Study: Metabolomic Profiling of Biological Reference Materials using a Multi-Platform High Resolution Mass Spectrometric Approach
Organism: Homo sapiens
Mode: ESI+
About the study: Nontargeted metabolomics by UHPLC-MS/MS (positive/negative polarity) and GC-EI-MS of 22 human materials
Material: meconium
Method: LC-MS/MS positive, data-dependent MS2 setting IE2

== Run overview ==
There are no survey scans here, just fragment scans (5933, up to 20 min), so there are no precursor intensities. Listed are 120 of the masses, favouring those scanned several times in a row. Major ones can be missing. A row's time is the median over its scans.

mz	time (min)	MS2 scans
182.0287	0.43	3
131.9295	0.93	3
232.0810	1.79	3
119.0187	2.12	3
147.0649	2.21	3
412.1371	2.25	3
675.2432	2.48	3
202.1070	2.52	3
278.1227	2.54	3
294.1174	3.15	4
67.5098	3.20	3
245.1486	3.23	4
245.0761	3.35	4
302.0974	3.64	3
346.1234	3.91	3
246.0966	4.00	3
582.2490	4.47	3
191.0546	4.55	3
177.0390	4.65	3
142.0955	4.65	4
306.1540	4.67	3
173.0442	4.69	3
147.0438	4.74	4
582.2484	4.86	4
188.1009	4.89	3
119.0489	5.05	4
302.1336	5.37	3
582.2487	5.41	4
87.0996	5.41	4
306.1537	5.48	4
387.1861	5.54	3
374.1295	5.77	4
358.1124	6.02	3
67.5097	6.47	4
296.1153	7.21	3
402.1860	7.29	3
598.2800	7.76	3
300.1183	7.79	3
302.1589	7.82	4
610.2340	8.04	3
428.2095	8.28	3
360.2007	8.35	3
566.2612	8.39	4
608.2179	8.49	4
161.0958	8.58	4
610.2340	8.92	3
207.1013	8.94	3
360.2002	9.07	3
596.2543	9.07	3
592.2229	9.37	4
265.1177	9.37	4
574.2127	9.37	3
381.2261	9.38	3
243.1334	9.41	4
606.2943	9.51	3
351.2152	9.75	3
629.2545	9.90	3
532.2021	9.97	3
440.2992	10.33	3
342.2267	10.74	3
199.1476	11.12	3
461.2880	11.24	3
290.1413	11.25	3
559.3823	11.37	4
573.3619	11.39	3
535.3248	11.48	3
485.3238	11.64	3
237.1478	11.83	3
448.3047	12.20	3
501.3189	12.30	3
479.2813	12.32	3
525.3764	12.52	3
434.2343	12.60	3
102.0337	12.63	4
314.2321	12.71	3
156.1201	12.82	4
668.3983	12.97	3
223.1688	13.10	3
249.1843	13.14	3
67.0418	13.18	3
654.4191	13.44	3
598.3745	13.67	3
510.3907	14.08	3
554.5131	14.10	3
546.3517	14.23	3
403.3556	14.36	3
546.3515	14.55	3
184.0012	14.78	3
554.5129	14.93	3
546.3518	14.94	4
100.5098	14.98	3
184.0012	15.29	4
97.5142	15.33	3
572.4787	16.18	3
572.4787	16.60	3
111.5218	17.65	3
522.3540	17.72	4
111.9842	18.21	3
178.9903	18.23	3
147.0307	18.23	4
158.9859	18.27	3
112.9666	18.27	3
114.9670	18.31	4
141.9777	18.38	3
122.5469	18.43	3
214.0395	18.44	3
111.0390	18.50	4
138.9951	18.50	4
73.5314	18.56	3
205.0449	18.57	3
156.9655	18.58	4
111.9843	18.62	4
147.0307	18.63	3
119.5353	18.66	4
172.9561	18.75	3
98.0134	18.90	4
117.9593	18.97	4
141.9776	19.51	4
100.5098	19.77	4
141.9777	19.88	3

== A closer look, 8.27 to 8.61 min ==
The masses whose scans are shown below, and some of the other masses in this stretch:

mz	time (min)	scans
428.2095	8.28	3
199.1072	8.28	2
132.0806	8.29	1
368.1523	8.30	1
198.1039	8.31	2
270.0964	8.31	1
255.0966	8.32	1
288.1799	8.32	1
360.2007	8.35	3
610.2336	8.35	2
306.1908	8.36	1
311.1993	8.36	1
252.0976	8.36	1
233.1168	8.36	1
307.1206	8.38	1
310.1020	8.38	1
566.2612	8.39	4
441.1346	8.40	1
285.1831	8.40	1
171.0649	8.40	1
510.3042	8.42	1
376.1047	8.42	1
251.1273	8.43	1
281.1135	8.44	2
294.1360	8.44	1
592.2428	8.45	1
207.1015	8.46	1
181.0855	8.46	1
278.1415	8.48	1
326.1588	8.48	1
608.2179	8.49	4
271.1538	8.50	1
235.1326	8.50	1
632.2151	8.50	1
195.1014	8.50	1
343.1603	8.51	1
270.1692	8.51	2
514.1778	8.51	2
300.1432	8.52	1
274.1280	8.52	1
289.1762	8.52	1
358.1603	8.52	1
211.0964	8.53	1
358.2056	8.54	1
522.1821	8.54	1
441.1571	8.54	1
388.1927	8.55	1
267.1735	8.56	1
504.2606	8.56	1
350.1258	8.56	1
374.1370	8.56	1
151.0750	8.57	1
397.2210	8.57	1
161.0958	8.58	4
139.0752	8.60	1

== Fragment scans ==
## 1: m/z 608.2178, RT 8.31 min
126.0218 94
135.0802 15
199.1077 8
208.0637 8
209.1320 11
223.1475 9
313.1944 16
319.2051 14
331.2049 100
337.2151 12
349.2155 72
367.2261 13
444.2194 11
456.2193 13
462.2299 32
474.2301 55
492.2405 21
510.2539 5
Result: Ion C26H42NO11S2+, likely [M+H]+ of C26H41NO11S2; structure open. Confidence 0.93. Class: Steroids and steroid derivatives.
Assigned peaks: 126.0218 = C2H8NO3S+; 135.0802 = C9H11O+; 208.0637 = C7H14NO4S+; 209.1320 = C16H17+; 223.1475 = C17H19+; 313.1944 = C24H25+; 319.2051 = C23H27O+; 331.2049 = C24H27O+; 337.2151 = C23H29O2+; 349.2155 = C24H29O2+; 367.2261 = C24H31O3+; 444.2194 = C25H34NO4S+; 462.2299 = C25H36NO5S+

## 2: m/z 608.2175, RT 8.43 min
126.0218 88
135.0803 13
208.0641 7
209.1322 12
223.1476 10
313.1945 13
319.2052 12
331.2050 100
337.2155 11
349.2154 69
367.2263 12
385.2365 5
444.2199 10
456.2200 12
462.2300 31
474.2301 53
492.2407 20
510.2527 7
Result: Ion C26H42NO11S2+, likely [M+H]+ of C26H41NO11S2; structure open. Confidence 0.93. Class: Steroids and steroid derivatives.
Assigned peaks: 126.0218 = C2H8NO3S+; 135.0803 = C9H11O+; 208.0641 = C7H14NO4S+; 209.1322 = C16H17+; 223.1476 = C17H19+; 313.1945 = C24H25+; 319.2052 = C23H27O+; 331.2050 = C24H27O+; 337.2155 = C23H29O2+; 349.2154 = C24H29O2+; 367.2263 = C24H31O3+; 385.2365 = C24H33O4+; 444.2199 = C25H34NO4S+; 462.2300 = C25H36NO5S+; 510.2527 = C26H40NO7S+ (loss of H2O4S)

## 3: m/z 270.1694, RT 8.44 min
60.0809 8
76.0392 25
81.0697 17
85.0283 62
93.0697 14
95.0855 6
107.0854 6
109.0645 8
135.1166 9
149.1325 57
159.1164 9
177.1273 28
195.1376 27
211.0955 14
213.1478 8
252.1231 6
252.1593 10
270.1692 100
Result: [M+H]+ of CAR 7:2, C14H23NO4 (rule-based lipid annotation). The chain is known only by its carbons and double bonds.
Assigned peaks: 60.0809 = C3H10N+; 76.0392 = C2H6NO2+ (loss of C12H18O2); 81.0697 = C6H9+ (loss of C8H15NO4); 85.0283 = C4H5O2+ (loss of C10H19NO2); 93.0697 = C7H9+ (loss of C7H15NO4); 95.0855 = C7H11+ (loss of C7H13NO4); 107.0854 = C8H11+ (loss of C6H13NO4); 109.0645 = C7H9O+ (loss of C7H15NO3); 135.1166 = C10H15+ (loss of C4H9NO4); 149.1325 = C11H17+ (loss of C3H7NO4); 159.1164 = C12H15+; 177.1273 = C12H17O+ (loss of C2H7NO3); 195.1376 = C12H19O2+ (loss of C2H5NO2); 211.0955 = C11H15O4+ (loss of C3H9N); 213.1478 = C12H21O3+ (loss of C2H3NO); 252.1593 = C14H22NO3+ (loss of H2O); 270.1692 = C14H24NO4+ (precursor)

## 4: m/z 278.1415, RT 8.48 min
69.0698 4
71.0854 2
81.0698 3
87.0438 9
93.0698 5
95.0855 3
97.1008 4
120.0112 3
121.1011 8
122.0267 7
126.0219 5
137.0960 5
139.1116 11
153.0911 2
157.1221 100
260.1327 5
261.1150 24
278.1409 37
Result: Ion formula C12H24NO4S+; adduct and structure open. Confidence 0.98. Class: Carboxylic acids and derivatives.
Assigned peaks: 87.0438 = C4H7O2+ (loss of C8H17NO2S); 93.0698 = C7H9+; 121.1011 = C9H13+; 122.0267 = C3H8NO2S+ (loss of C9H16O2); 126.0219 = C2H8NO3S+ (loss of C10H16O); 137.0960 = C9H13O+; 139.1116 = C9H15O+ (loss of C3H9NO3S); 157.1221 = C9H17O2+ (loss of C3H7NO2S); 261.1150 = C12H21O4S+ (loss of NH3); 278.1409 = C12H24NO4S+ (precursor)

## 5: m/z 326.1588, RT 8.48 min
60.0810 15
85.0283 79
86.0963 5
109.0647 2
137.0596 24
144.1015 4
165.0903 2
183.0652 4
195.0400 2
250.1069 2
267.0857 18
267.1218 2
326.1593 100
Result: Ion C16H24NO6+, likely [M+H]+ of C16H23NO6; structure open. Confidence 0.94.
Structure candidates for C16H23NO6 [M+H]+, most likely first: COc1cc(CC(=O)OC(CC(=O)[O-])C[N+](C)(C)C)ccc1O (in silico) (15%); none of these (85%)
Assigned peaks: 60.0810 = C3H10N+; 85.0283 = C4H5O2+; 86.0963 = C5H12N+; 137.0596 = C8H9O2+ (loss of C8H15NO4); 144.1015 = C7H14NO2+ (loss of C9H10O4); 183.0652 = C9H11O4+ (loss of C7H13NO2); 267.0857 = C13H15O6+ (loss of C3H9N); 326.1593 = C16H24NO6+ (precursor)

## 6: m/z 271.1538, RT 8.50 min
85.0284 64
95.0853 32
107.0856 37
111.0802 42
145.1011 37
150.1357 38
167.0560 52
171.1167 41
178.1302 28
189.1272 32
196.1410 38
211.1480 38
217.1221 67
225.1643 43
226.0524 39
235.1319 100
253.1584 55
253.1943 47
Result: Ion formula probably C14H23O5+. Confidence 0.59.
Assigned peaks: 85.0284 = C4H5O2+ (loss of C10H18O3); 95.0853 = C7H11+ (loss of C7H12O5); 107.0856 = C8H11+ (loss of C6H12O5); 111.0802 = C7H11O+ (loss of C7H12O4); 145.1011 = C11H13+; 171.1167 = C13H15+; 189.1272 = C13H17O+; 217.1221 = C14H17O2+ (loss of 3 H2O); 235.1319 = C14H19O3+ (loss of 2 H2O)

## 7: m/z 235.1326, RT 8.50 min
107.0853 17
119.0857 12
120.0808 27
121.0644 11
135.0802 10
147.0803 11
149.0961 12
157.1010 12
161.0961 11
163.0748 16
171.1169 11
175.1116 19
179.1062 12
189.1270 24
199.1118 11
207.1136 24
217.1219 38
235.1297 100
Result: Losses from the precursor: H2O to 217.1219, CH2O2 to 189.1270, C2H4O2 to 175.1116, CH2O2 + H2O to 171.1169. By mass alone: 171.1169 C13H15+, 157.1010 C12H13+, 149.0961 C10H13O+, 135.0802 C9H11O+, 121.0644 C8H9O+, 119.0857 C9H11+, 107.0853 C8H11+.

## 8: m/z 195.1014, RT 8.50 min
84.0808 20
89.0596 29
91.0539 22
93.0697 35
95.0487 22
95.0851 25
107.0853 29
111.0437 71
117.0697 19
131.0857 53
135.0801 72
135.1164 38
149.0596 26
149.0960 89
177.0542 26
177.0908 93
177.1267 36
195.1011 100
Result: Level 4: C11H14O3 | [M+H]+.
Assigned peaks: 91.0539 = C7H7+ (loss of C4H8O3); 93.0697 = C7H9+ (loss of C4H6O3); 95.0487 = C6H7O+ (loss of C5H8O2); 95.0851 = C7H11+ (loss of C4H4O3); 107.0853 = C8H11+ (loss of C3H4O3); 111.0437 = C6H7O2+ (loss of C5H8O); 117.0697 = C9H9+ (loss of C2H6O3); 131.0857 = C10H11+ (loss of CH2O2 + H2O); 135.0801 = C9H11O+ (loss of C2H4O2); 149.0596 = C9H9O2+ (loss of C2H6O); 149.0960 = C10H13O+ (loss of CH2O2); 177.0908 = C11H13O2+ (loss of H2O); 195.1011 = C11H15O3+ (precursor)

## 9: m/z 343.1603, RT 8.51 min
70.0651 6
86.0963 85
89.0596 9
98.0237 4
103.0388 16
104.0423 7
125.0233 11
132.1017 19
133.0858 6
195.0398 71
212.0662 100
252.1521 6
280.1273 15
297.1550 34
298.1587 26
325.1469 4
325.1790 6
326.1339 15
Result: Ion C14H23N4O6+, likely [M+H]+ of C14H22N4O6; structure open. Confidence 0.95. Class: Carboxylic acids and derivatives.
Assigned peaks: 70.0651 = C4H8N+; 86.0963 = C5H12N+; 89.0596 = C4H9O2+; 103.0388 = C4H7O3+; 125.0233 = C6H5O3+; 132.1017 = C6H14NO2+; 133.0858 = C6H13O3+; 195.0398 = C8H7N2O4+ (loss of C6H16N2O2); 212.0662 = C8H10N3O4+ (loss of C6H13NO2); 297.1550 = C13H21N4O4+ (loss of CH2O2); 326.1339 = C14H20N3O6+ (loss of NH3)

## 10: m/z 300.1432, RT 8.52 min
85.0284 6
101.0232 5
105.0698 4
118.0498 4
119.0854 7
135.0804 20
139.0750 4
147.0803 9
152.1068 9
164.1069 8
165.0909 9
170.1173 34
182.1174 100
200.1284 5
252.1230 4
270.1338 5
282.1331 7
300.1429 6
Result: Ion formula C14H22NO6+; adduct and structure open. Confidence 0.99.
Assigned peaks: 85.0284 = C4H5O2+; 101.0232 = C4H5O3+ (loss of C10H17NO3); 105.0698 = C8H9+ (loss of C6H13NO6); 119.0854 = C9H11+ (loss of C5H11NO6); 135.0804 = C9H11O+ (loss of C5H11NO5); 139.0750 = C8H11O2+ (loss of C6H11NO4); 147.0803 = C10H11O+ (loss of C4H11NO5); 152.1068 = C9H14NO+ (loss of C5H8O5); 164.1069 = C10H14NO+ (loss of C4H8O5); 165.0909 = C10H13O2+ (loss of C4H9NO4); 170.1173 = C9H16NO2+ (loss of C5H6O4); 182.1174 = C10H16NO2+ (loss of C4H6O4); 200.1284 = C10H18NO3+ (loss of C4H4O3); 252.1230 = C13H18NO4+ (loss of CH4O2); 270.1338 = C13H20NO5+ (loss of CH2O); 282.1331 = C14H20NO5+ (loss of H2O); 300.1429 = C14H22NO6+ (precursor)

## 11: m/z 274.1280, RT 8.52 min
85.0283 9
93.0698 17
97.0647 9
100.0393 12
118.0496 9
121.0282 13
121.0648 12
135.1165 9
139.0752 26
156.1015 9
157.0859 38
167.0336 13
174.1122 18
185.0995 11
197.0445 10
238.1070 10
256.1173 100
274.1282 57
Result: Ion formula probably C12H20NO6+. Confidence 0.63.
Assigned peaks: 85.0283 = C4H5O2+ (loss of C8H15NO4); 93.0698 = C7H9+ (loss of C5H11NO6); 97.0647 = C6H9O+ (loss of C6H11NO5); 100.0393 = C4H6NO2+ (loss of C8H14O4); 118.0496 = C4H8NO3+ (loss of C8H12O3); 121.0282 = C7H5O2+; 121.0648 = C8H9O+ (loss of C4H11NO5); 135.1165 = C10H15+ (loss of C2H5NO6); 139.0752 = C8H11O2+ (loss of C4H9NO4); 156.1015 = C8H14NO2+ (loss of C4H6O4); 157.0859 = C8H13O3+ (loss of C4H7NO3); 174.1122 = C8H16NO3+ (loss of C4H4O3); 197.0445 = C9H9O5+; 238.1070 = C12H16NO4+ (loss of 2 H2O); 256.1173 = C12H18NO5+ (loss of H2O); 274.1282 = C12H20NO6+ (precursor)

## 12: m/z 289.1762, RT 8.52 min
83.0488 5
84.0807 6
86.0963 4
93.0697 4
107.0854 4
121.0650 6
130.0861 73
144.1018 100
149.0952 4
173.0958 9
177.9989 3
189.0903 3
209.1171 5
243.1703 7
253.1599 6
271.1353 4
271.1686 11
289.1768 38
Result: Ion formula probably C13H25N2O5+. Confidence 0.59. Class: Carboxylic acids and derivatives.
Assigned peaks: 83.0488 = C5H7O+; 84.0807 = C5H10N+; 86.0963 = C5H12N+; 107.0854 = C8H11+ (loss of C5H14N2O5); 121.0650 = C8H9O+; 130.0861 = C6H12NO2+ (loss of C7H13NO3); 144.1018 = C7H14NO2+ (loss of C6H11NO3); 173.0958 = C12H13O+; 209.1171 = C12H17O3+; 243.1703 = C12H23N2O3+ (loss of CH2O2); 289.1768 = C13H25N2O5+ (precursor)

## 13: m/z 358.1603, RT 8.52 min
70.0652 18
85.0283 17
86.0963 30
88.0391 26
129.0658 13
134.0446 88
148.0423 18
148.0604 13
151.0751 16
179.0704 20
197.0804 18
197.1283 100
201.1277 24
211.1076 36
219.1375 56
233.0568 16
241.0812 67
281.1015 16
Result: Ion formula C15H24N3O7+; adduct and structure open. Confidence 0.97.
Assigned peaks: 70.0652 = C4H8N+; 85.0283 = C4H5O2+; 86.0963 = C5H12N+; 88.0391 = C3H6NO2+; 129.0658 = C5H9N2O2+; 134.0446 = C4H8NO4+; 148.0604 = C5H10NO4+; 151.0751 = C9H11O2+; 179.0704 = C10H11O3+ (loss of C5H13N3O4); 197.0804 = C10H13O4+ (loss of C5H11N3O3); 197.1283 = C10H17N2O2+ (loss of C5H7NO5); 201.1277 = C14H17O+ (loss of CH7N3O6); 211.1076 = C10H15N2O3+ (loss of C5H9NO4); 219.1375 = C14H19O2+ (loss of CH5N3O5); 241.0812 = C10H13N2O5+ (loss of C5H11NO2); 281.1015 = C14H17O6+ (loss of CH7N3O)

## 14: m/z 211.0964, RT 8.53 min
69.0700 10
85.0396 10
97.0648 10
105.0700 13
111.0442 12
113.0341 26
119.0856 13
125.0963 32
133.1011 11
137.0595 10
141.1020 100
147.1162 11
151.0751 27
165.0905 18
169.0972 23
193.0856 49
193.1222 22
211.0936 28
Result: Ion formula C11H15O4+; adduct and structure open. Confidence 0.98.
Structure candidates for C11H14O4 [M+H]+, most likely first: Nemanecin C, CC1=CC2=CC(=O)C(C)(O)C(O)C2CO1 (14%); none of these (86%)
Assigned peaks: 69.0700 = C5H9+ (loss of C6H6O4); 97.0648 = C6H9O+ (loss of C5H6O3); 105.0700 = C8H9+ (loss of C3H6O4); 111.0442 = C6H7O2+ (loss of C5H8O2); 119.0856 = C9H11+ (loss of C2H4O4); 125.0963 = C8H13O+ (loss of C3H2O3); 133.1011 = C10H13+ (loss of CH2O4); 137.0595 = C8H9O2+ (loss of C3H6O2); 151.0751 = C9H11O2+ (loss of C2H4O2); 165.0905 = C10H13O2+ (loss of CH2O2); 193.0856 = C11H13O3+ (loss of H2O)

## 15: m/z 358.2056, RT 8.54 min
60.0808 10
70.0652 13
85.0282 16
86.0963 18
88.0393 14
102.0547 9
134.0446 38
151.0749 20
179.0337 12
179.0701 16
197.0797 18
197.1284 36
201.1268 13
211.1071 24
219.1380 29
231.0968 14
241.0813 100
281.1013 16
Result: By mass alone: 102.0547 C4H8NO2+, 88.0393 C3H6NO2+, 86.0963 C5H12N+, 85.0282 C4H5O2+, 70.0652 C4H8N+, 60.0808 C3H10N+.

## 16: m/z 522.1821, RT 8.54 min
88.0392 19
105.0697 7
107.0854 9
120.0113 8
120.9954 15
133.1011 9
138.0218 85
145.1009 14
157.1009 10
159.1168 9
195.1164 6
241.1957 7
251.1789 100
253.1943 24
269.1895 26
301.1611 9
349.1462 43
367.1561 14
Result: Ranked ion formulas (unconfirmed): C22H36NO9S2+, score 0.16. By mass alone: 159.1168 C12H15+, 157.1009 C12H13+, 145.1009 C11H13+, 133.1011 C10H13+, 107.0854 C8H11+, 105.0697 C8H9+, 88.0392 C3H6NO2+.

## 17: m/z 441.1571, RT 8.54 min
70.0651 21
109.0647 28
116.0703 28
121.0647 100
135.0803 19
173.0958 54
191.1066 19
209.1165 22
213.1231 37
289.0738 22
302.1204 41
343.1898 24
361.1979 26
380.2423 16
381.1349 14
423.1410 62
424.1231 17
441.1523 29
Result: By mass alone: 135.0803 C9H11O+, 121.0647 C8H9O+, 116.0703 C5H10NO2+, 109.0647 C7H9O+, 70.0651 C4H8N+.

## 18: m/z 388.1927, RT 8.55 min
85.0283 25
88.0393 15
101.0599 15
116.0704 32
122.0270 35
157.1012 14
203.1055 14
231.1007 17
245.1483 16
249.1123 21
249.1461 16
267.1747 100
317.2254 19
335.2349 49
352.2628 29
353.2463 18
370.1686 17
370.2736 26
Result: Ion formula probably C22H30NO3S+. Another ion of the same compound would help confirm this. Confidence 0.89.
Assigned peaks: 85.0283 = C4H5O2+; 88.0393 = C3H6NO2+; 101.0599 = C5H9O2+; 116.0704 = C5H10NO2+; 122.0270 = C3H8NO2S+; 157.1012 = C12H13+; 203.1055 = C13H15O2+ (loss of C9H15NOS); 231.1007 = C14H15O3+ (loss of C8H15NS); 267.1747 = C19H23O+ (loss of C3H7NO2S)

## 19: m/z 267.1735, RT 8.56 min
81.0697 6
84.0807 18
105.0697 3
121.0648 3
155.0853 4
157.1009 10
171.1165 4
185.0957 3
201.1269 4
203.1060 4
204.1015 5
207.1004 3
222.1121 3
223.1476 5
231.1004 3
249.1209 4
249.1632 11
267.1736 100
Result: Losses from the precursor: H2O to 249.1632. By mass alone: 171.1165 C13H15+, 157.1009 C12H13+, 155.0853 C12H11+, 121.0648 C8H9O+, 105.0697 C8H9+, 81.0697 C6H9+.

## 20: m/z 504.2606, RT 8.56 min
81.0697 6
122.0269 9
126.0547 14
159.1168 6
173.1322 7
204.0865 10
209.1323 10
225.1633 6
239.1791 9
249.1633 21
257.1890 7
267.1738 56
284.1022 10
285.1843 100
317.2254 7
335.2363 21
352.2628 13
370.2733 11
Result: By mass alone: 173.1322 C13H17+, 159.1168 C12H15+, 126.0547 C6H8NO2+, 81.0697 C6H9+.

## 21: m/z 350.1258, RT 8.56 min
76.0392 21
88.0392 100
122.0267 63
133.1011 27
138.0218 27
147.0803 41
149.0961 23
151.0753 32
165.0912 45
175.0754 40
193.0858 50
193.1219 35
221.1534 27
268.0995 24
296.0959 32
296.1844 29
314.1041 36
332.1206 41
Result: Ion C14H24NO7S+, likely [M+H]+ of C14H23NO7S; structure open. Confidence 0.91. Class: Carboxylic acids and derivatives.
Assigned peaks: 76.0392 = C2H6NO2+; 88.0392 = C3H6NO2+; 122.0267 = C3H8NO2S+; 133.1011 = C10H13+; 138.0218 = C3H8NO3S+; 147.0803 = C10H11O+; 149.0961 = C10H13O+; 151.0753 = C9H11O2+ (loss of C5H13NO5S); 165.0912 = C10H13O2+ (loss of C4H11NO5S); 175.0754 = C11H11O2+; 193.0858 = C11H13O3+; 193.1219 = C12H17O2+ (loss of C2H7NO5S); 268.0995 = C13H18NO3S+; 314.1041 = C14H20NO5S+ (loss of 2 H2O)

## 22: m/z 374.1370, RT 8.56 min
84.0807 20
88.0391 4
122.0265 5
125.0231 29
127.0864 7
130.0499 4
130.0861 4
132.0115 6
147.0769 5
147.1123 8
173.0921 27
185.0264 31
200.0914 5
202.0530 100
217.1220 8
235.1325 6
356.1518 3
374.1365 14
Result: Ranked ion formulas (unconfirmed): C15H24N3O6S+, score 0.55. If right, neutral C15H23N3O6S, [M+H]+. Assuming C15H24N3O6S+: assigned ions: 235.1325 C14H19O3+, 217.1220 C14H17O2+, 202.0530 C8H12NO3S+, 200.0914 C9H14NO4+, 185.0264 C8H9O3S+, 173.0921 C7H13N2O3+, 147.1123 C6H15N2O2+, 147.0769 C5H11N2O3+, 132.0115 C4H6NO2S+, 130.0861 C6H12NO2+, 127.0864 C6H11N2O+, 125.0231 C6H5O3+, 122.0265 C3H8NO2S+, 84.0807 C5H10N+.

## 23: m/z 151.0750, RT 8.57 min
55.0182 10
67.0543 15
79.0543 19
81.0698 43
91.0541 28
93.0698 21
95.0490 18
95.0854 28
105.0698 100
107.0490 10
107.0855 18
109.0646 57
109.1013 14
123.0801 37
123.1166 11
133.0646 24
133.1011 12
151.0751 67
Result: Ion formula C9H11O2+; adduct and structure open. Confidence 1.00.
Assigned peaks: 55.0182 = C3H3O+ (loss of C6H8O); 67.0543 = C5H7+ (loss of C4H4O2); 79.0543 = C6H7+ (loss of C3H4O2); 81.0698 = C6H9+ (loss of C3H2O2); 91.0541 = C7H7+ (loss of C2H4O2); 93.0698 = C7H9+ (loss of C2H2O2); 95.0490 = C6H7O+ (loss of C3H4O); 95.0854 = C7H11+ (loss of C2O2); 105.0698 = C8H9+ (loss of CH2O2); 107.0490 = C7H7O+ (loss of C2H4O); 107.0855 = C8H11+ (loss of CO2); 109.0646 = C7H9O+ (loss of C2H2O); 123.0801 = C8H11O+ (loss of CO); 133.0646 = C9H9O+ (loss of H2O); 151.0751 = C9H11O2+ (precursor)

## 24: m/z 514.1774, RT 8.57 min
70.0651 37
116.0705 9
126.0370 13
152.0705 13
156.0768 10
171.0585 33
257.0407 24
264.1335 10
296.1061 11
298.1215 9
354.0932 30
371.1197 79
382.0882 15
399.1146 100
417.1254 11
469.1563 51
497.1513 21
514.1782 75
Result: Ion C21H32N5O6S2+, likely [M+H]+ of C21H31N5O6S2; structure open. Confidence 0.99. Class: Polypeptides.
Structure candidates for C21H31N5O6S2 [M+H]+, most likely first: NC1CSSCC(C(=O)N2CCCC2C(=O)O)NC(=O)C2CCCN2C(=O)C2CCCN2C1=O (in silico) (15%); none of these (85%)
Assigned peaks: 70.0651 = C4H8N+; 116.0705 = C5H10NO2+; 126.0370 = C6H8NS+; 152.0705 = C8H10NO2+; 156.0768 = C6H10N3O2+; 171.0585 = C7H11N2OS+; 264.1335 = C13H18N3O3+; 296.1061 = C13H18N3O3S+; 298.1215 = C13H20N3O3S+; 354.0932 = C15H20N3O3S2+ (loss of C6H12N2O3); 371.1197 = C15H23N4O3S2+ (loss of C6H9NO3); 382.0882 = C16H20N3O4S2+ (loss of C5H12N2O2); 399.1146 = C16H23N4O4S2+ (loss of C5H9NO2); 417.1254 = C16H25N4O5S2+ (loss of C5H7NO); 469.1563 = C20H29N4O5S2+ (loss of CH3NO); 497.1513 = C21H29N4O6S2+ (loss of NH3); 514.1782 = C21H32N5O6S2+ (precursor)

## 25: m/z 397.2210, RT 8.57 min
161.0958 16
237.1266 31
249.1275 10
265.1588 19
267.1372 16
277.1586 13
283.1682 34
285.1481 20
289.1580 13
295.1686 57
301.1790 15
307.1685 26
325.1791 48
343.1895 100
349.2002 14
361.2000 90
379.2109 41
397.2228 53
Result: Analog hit: 6-beta-Hydroxycortisol | CC12CCC(=O)C=C1C(O)CC1C2C(O)CC2(C)C1CCC2(O)C(=O)CO | [M+H]+ | delta +18.0106 | +H2O. Ion formula C21H33O7+. Treat the relationship as a lead only.
Assigned peaks: 249.1275 = C18H17O+; 265.1588 = C19H21O+; 267.1372 = C18H19O2+; 277.1586 = C20H21O+; 283.1682 = C19H23O2+; 285.1481 = C18H21O3+; 295.1686 = C20H23O2+; 301.1790 = C19H25O3+; 307.1685 = C21H23O2+; 325.1791 = C21H25O3+; 343.1895 = C21H27O4+ (loss of 3 H2O); 349.2002 = C20H29O5+ (loss of CH4O2); 361.2000 = C21H29O5+ (loss of 2 H2O); 379.2109 = C21H31O6+ (loss of H2O); 397.2228 = C21H33O7+ (precursor)

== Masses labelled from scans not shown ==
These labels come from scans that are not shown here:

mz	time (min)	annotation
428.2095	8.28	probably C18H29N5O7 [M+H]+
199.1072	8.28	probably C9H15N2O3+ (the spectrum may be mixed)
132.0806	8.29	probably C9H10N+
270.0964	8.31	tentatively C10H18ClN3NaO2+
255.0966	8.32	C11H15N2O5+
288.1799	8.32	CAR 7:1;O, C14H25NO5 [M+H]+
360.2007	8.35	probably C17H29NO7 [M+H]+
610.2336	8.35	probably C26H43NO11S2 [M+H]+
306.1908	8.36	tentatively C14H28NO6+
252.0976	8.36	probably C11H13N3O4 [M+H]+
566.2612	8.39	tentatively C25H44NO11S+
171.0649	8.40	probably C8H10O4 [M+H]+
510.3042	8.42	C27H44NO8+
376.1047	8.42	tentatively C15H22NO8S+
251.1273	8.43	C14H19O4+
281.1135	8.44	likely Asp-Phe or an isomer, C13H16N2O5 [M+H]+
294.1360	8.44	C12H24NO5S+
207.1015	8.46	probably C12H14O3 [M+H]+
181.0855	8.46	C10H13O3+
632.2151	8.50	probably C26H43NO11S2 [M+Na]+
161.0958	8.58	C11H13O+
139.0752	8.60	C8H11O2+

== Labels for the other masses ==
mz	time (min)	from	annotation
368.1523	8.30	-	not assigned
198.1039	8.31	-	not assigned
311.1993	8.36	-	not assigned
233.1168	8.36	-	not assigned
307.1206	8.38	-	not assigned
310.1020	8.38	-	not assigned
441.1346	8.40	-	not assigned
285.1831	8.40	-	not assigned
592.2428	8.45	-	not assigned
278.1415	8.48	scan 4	C12H24NO4S+
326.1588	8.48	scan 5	probably C16H23NO6 [M+H]+
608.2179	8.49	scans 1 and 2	probably C26H41NO11S2 [M+H]+
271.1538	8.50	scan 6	tentatively C14H23O5+
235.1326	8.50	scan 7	not assigned
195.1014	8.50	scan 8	probably C11H14O3 [M+H]+
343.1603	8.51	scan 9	probably C14H22N4O6 [M+H]+
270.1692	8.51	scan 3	CAR 7:2, C14H23NO4 [M+H]+
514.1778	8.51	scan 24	probably C21H31N5O6S2 [M+H]+
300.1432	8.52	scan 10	C14H22NO6+
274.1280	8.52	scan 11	tentatively C12H20NO6+
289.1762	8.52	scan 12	tentatively C13H25N2O5+
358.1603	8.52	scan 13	C15H24N3O7+
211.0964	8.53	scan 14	C11H15O4+
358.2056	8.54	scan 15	not assigned
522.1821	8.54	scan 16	not assigned
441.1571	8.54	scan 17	not assigned
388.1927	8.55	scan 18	tentatively C22H30NO3S+
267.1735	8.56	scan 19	not assigned
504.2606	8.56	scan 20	not assigned
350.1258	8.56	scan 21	probably C14H23NO7S [M+H]+
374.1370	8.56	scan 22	not assigned
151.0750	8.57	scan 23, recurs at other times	C9H11O2+ (perhaps background, or a peak's tail)
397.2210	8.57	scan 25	C21H33O7+